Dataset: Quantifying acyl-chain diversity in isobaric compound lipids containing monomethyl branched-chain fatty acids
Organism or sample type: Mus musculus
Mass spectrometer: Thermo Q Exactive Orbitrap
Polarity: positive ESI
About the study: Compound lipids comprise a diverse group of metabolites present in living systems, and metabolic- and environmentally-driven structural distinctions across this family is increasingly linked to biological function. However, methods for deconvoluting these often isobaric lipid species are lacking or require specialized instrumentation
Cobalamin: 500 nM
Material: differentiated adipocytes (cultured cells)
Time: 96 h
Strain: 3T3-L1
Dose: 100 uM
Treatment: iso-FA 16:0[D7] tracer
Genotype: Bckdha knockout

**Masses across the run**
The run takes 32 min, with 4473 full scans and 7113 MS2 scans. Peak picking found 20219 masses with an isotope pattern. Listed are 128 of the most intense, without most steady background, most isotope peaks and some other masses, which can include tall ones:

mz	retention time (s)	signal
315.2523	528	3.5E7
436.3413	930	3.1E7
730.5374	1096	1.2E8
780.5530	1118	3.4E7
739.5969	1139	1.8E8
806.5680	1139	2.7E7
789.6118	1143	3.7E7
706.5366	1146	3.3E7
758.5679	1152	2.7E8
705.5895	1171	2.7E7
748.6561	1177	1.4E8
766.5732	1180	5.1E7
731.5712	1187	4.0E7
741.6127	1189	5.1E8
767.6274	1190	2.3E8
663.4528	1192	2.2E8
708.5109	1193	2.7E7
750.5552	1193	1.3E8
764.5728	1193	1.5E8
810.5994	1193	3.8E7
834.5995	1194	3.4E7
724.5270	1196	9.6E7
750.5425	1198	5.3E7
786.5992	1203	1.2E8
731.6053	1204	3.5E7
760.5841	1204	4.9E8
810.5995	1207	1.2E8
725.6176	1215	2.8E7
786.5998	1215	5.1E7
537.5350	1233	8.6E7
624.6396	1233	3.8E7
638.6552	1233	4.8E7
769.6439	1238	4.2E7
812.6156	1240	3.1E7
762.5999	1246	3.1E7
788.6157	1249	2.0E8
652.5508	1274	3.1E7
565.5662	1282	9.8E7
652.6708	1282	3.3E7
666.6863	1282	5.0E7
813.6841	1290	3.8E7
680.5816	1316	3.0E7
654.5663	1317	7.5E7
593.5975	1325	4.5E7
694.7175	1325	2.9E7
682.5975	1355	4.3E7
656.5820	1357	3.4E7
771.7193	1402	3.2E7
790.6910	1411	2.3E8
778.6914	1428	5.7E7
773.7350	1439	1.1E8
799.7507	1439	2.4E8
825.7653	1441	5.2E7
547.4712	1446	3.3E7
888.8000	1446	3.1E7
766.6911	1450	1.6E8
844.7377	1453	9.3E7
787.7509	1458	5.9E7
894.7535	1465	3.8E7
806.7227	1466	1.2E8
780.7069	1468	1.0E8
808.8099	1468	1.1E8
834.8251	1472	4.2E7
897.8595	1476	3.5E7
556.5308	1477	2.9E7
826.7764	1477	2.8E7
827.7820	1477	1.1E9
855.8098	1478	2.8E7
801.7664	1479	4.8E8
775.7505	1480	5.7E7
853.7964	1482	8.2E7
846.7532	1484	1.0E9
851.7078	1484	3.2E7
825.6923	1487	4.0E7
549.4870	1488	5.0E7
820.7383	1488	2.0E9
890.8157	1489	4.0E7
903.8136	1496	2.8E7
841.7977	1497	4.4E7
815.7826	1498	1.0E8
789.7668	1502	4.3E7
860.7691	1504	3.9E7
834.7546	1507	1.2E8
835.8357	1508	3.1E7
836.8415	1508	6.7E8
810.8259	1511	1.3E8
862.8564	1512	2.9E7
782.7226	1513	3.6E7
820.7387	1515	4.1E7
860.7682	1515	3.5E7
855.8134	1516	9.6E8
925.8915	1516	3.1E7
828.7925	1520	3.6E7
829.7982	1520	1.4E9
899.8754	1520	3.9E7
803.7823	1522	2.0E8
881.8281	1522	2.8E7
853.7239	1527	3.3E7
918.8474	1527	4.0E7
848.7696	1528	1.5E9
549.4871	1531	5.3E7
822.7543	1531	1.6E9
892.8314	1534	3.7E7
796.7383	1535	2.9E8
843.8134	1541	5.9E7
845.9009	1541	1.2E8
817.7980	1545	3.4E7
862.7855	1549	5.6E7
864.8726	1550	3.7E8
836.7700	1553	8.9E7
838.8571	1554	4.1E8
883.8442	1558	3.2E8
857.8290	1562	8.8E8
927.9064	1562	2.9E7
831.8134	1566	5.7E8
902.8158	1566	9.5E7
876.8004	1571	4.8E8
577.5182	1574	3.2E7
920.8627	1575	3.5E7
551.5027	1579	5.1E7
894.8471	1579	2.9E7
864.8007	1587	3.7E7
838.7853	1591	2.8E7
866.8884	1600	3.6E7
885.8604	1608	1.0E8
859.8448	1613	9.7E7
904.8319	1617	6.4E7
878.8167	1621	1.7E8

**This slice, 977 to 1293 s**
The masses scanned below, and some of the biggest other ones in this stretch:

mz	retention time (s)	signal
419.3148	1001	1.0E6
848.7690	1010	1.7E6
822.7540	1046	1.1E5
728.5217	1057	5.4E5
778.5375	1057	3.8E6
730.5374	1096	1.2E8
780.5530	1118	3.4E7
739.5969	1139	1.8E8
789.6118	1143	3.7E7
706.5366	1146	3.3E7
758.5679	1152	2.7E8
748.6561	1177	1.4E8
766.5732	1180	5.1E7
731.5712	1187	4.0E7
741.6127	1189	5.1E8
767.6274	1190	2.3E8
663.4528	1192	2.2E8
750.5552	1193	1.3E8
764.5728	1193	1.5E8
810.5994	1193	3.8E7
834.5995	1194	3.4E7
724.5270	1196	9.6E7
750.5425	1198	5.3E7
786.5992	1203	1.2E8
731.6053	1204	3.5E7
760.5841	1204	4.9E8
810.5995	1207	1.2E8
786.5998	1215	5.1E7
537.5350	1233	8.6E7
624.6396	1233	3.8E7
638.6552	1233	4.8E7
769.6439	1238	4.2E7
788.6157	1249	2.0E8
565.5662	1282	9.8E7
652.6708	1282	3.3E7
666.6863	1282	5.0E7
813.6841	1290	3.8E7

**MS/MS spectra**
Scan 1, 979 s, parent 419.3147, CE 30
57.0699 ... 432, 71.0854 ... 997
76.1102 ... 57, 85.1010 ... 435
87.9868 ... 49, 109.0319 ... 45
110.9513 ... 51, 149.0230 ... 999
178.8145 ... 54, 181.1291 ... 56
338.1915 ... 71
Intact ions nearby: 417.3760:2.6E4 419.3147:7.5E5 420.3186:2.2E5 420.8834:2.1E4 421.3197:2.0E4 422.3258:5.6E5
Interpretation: Likely formula C26H42O4 ([M+H]+, ion C26H43O4+). Class: Benzene and substituted derivatives.
Peak formulas, by exact mass:
- 57.0699: C4H9+
- 71.0854: C5H11+
- 85.1010: C6H13+
- 149.0230: C8H5O3+

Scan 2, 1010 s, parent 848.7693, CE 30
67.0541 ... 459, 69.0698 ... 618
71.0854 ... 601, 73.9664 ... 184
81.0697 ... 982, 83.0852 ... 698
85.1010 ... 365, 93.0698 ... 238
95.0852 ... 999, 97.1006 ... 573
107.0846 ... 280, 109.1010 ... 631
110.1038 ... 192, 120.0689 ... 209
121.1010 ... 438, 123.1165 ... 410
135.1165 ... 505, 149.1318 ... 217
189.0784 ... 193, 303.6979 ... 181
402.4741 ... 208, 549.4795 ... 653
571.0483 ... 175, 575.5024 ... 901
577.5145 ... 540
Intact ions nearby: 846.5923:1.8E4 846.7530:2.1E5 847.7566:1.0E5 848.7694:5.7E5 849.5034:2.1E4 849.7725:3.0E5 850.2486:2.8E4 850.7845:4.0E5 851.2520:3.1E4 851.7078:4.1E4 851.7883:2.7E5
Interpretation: Likely formula C53H98O6 ([M+NH4]+, ion C53H102NO6+). Class: Glycerolipids.
Peak formulas, by exact mass:
- 67.0541: C5H7+
- 69.0698: C5H9+
- 71.0854: C5H11+
- 81.0697: C6H9+
- 83.0852: C6H11+
- 85.1010: C6H13+
- 93.0698: C7H9+
- 95.0852: C7H11+
- 97.1006: C7H13+
- 107.0846: C8H11+
- 109.1010: C8H13+
- 121.1010: C9H13+
- 123.1165: C9H15+
- 135.1165: C10H15+
- 149.1318: C11H17+
- 189.0784: C11H11NO2+•
- 575.5024: C37H67O4+

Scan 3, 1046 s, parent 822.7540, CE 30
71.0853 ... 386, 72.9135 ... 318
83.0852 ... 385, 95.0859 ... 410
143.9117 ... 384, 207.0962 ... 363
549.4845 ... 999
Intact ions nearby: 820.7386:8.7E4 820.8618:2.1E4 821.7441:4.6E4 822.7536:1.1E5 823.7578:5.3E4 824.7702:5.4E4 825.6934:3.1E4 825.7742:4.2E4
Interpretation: Likely formula C51H96O6 ([M+NH4]+, ion C51H100NO6+). Class: Glycerolipids.
Peak formulas, by exact mass:
- 71.0853: C5H11+
- 83.0852: C6H11+
- 95.0859: C7H11+
- 549.4845: C35H65O4+

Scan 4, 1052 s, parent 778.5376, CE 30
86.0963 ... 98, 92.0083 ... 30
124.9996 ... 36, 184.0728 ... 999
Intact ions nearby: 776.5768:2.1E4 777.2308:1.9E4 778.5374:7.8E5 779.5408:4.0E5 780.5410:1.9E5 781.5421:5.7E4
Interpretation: PC 36:6, C44H76NO8P, [M+H]+; phosphatidylcholine by its class-specific fragments.
Peak formulas, by exact mass:
- 86.0963: C5H12N+
- 184.0728: C5H15NO4P+

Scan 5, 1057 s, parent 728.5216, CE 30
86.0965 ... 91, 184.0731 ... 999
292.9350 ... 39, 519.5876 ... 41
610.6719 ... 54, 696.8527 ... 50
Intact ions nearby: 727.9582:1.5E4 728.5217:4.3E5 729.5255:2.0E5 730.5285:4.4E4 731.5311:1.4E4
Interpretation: [M+H]+ of PC 32:3, C40H74NO8P (rule-based lipid annotation).
Peak formulas, by exact mass:
- 86.0965: C5H12N+
- 184.0731: C5H15NO4P+

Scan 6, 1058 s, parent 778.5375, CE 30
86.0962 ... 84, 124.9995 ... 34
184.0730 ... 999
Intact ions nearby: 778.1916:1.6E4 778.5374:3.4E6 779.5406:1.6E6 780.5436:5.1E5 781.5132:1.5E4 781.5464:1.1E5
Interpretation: Fragments are those of a phosphatidylcholine. Mass fits PC 36:6, C44H76NO8P, as [M+H]+.
Peak formulas, by exact mass:
- 86.0962: C5H12N+
- 184.0730: C5H15NO4P+

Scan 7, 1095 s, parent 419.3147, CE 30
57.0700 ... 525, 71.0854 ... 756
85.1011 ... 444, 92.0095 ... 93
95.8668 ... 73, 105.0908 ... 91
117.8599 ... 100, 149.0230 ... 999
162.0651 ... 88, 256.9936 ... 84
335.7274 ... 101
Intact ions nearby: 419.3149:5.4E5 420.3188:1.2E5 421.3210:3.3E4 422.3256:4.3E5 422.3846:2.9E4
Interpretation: Likely formula C26H42O4 ([M+H]+, ion C26H43O4+).
Peak formulas, by exact mass:
- 57.0700: C4H9+
- 71.0854: C5H11+
- 85.1011: C6H13+
- 105.0908: C5H13O2+
- 149.0230: C8H5O3+

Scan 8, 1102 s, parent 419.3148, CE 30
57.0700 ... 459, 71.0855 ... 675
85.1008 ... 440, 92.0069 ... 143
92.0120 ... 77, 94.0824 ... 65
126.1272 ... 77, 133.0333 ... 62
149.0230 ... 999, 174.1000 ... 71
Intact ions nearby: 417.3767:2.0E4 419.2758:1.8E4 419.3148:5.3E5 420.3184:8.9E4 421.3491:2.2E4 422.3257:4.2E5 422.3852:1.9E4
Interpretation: Likely formula C26H42O4 ([M+H]+, ion C26H43O4+).
Peak formulas, by exact mass:
- 57.0700: C4H9+
- 71.0855: C5H11+
- 85.1008: C6H13+
- 149.0230: C8H5O3+

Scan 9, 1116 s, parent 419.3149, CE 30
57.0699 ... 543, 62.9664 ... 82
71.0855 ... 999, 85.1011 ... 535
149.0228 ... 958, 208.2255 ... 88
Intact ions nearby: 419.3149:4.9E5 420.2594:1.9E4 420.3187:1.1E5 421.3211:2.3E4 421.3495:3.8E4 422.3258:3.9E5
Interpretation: Likely formula C26H42O4 ([M+H]+, ion C26H43O4+). Class: Benzene and substituted derivatives.
Peak formulas, by exact mass:
- 57.0699: C4H9+
- 71.0855: C5H11+
- 85.1011: C6H13+
- 149.0228: C8H5O3+

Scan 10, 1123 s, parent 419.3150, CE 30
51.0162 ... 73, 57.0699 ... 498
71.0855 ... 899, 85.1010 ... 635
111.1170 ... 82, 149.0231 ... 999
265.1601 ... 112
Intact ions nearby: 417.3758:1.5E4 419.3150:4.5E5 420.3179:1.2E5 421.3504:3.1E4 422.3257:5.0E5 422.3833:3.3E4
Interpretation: Likely formula C26H42O4 ([M+H]+, ion C26H43O4+). Class: Benzene and substituted derivatives.
Peak formulas, by exact mass:
- 57.0699: C4H9+
- 71.0855: C5H11+
- 85.1010: C6H13+
- 111.1170: C8H15+
- 149.0231: C8H5O3+

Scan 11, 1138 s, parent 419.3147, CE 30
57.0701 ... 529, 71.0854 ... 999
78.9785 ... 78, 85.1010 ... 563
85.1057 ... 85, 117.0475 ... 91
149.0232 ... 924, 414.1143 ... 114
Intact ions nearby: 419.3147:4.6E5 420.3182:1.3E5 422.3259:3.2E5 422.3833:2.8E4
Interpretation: The ion is C26H43O4+.
Peak formulas, by exact mass:
- 57.0701: C4H9+
- 71.0854: C5H11+
- 85.1010: C6H13+
- 149.0232: C8H5O3+

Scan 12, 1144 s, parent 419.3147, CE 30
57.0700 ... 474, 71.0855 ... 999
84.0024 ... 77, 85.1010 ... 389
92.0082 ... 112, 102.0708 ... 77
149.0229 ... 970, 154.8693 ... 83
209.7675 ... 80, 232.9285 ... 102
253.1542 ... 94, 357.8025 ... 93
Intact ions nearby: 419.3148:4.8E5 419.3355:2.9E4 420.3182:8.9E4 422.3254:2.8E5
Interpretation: Likely formula C26H42O4 ([M+H]+, ion C26H43O4+). Class: Benzene and substituted derivatives.
Peak formulas, by exact mass:
- 57.0700: C4H9+
- 71.0855: C5H11+
- 85.1010: C6H13+
- 149.0229: C8H5O3+

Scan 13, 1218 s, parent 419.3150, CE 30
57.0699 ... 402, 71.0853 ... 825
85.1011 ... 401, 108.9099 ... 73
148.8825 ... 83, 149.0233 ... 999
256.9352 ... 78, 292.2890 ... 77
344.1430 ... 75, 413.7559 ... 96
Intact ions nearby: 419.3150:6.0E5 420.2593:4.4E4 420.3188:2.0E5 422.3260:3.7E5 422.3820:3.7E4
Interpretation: Likely formula C26H42O4 ([M+H]+, ion C26H43O4+). Class: Benzene and substituted derivatives.
Peak formulas, by exact mass:
- 57.0699: C4H9+
- 71.0853: C5H11+
- 85.1011: C6H13+
- 149.0233: C8H5O3+

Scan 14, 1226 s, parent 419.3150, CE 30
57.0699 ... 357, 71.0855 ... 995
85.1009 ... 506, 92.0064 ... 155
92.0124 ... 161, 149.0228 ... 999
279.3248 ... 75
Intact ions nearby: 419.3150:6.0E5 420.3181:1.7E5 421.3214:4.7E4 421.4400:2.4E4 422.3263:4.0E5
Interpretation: Likely formula C26H42O4 ([M+H]+, ion C26H43O4+). Class: Benzene and substituted derivatives.
Peak formulas, by exact mass:
- 57.0699: C4H9+
- 71.0855: C5H11+
- 85.1009: C6H13+
- 149.0228: C8H5O3+

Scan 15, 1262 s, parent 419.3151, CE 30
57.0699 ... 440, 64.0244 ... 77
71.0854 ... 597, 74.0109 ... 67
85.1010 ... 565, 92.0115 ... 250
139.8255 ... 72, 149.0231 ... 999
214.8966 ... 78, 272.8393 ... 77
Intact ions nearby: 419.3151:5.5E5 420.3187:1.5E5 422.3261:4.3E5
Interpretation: Likely formula C26H42O4 ([M+H]+, ion C26H43O4+). Class: Benzene and substituted derivatives.
Peak formulas, by exact mass:
- 57.0699: C4H9+
- 71.0854: C5H11+
- 85.1010: C6H13+
- 149.0231: C8H5O3+

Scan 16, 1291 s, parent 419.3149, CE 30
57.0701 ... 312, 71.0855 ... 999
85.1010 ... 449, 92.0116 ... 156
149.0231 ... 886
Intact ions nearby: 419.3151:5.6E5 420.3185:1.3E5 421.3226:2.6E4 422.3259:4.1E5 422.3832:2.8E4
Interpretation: Likely formula C26H42O4 ([M+H]+, ion C26H43O4+).
Peak formulas, by exact mass:
- 57.0701: C4H9+
- 71.0855: C5H11+
- 85.1010: C6H13+
- 149.0231: C8H5O3+

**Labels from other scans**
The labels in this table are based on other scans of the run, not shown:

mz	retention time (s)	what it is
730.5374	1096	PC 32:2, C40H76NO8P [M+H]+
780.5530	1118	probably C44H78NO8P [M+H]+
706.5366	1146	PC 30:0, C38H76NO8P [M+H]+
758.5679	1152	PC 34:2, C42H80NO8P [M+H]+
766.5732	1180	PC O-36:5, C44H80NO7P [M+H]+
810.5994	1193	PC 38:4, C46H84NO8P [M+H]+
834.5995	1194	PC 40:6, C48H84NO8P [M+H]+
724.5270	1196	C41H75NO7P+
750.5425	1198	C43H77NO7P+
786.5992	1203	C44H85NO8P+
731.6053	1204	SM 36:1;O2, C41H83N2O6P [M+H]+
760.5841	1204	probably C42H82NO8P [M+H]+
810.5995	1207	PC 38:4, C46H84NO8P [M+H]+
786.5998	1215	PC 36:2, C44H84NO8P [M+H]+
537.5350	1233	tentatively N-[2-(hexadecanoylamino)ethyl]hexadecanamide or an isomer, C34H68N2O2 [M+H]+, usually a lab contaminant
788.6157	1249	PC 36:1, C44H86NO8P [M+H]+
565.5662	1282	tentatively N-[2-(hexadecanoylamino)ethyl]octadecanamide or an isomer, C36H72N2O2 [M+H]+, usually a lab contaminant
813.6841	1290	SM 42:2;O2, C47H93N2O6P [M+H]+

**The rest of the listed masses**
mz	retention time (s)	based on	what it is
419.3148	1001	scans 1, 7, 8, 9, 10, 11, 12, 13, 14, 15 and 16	probably C26H42O4 [M+H]+
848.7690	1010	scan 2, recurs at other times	probably C53H98O6 [M+NH4]+ (perhaps background, or a peak's tail)
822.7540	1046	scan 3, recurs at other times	probably C51H96O6 [M+NH4]+ (perhaps background, or a peak's tail)
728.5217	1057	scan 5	PC 32:3, C40H74NO8P [M+H]+
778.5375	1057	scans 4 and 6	PC 36:6, C44H76NO8P [M+H]+
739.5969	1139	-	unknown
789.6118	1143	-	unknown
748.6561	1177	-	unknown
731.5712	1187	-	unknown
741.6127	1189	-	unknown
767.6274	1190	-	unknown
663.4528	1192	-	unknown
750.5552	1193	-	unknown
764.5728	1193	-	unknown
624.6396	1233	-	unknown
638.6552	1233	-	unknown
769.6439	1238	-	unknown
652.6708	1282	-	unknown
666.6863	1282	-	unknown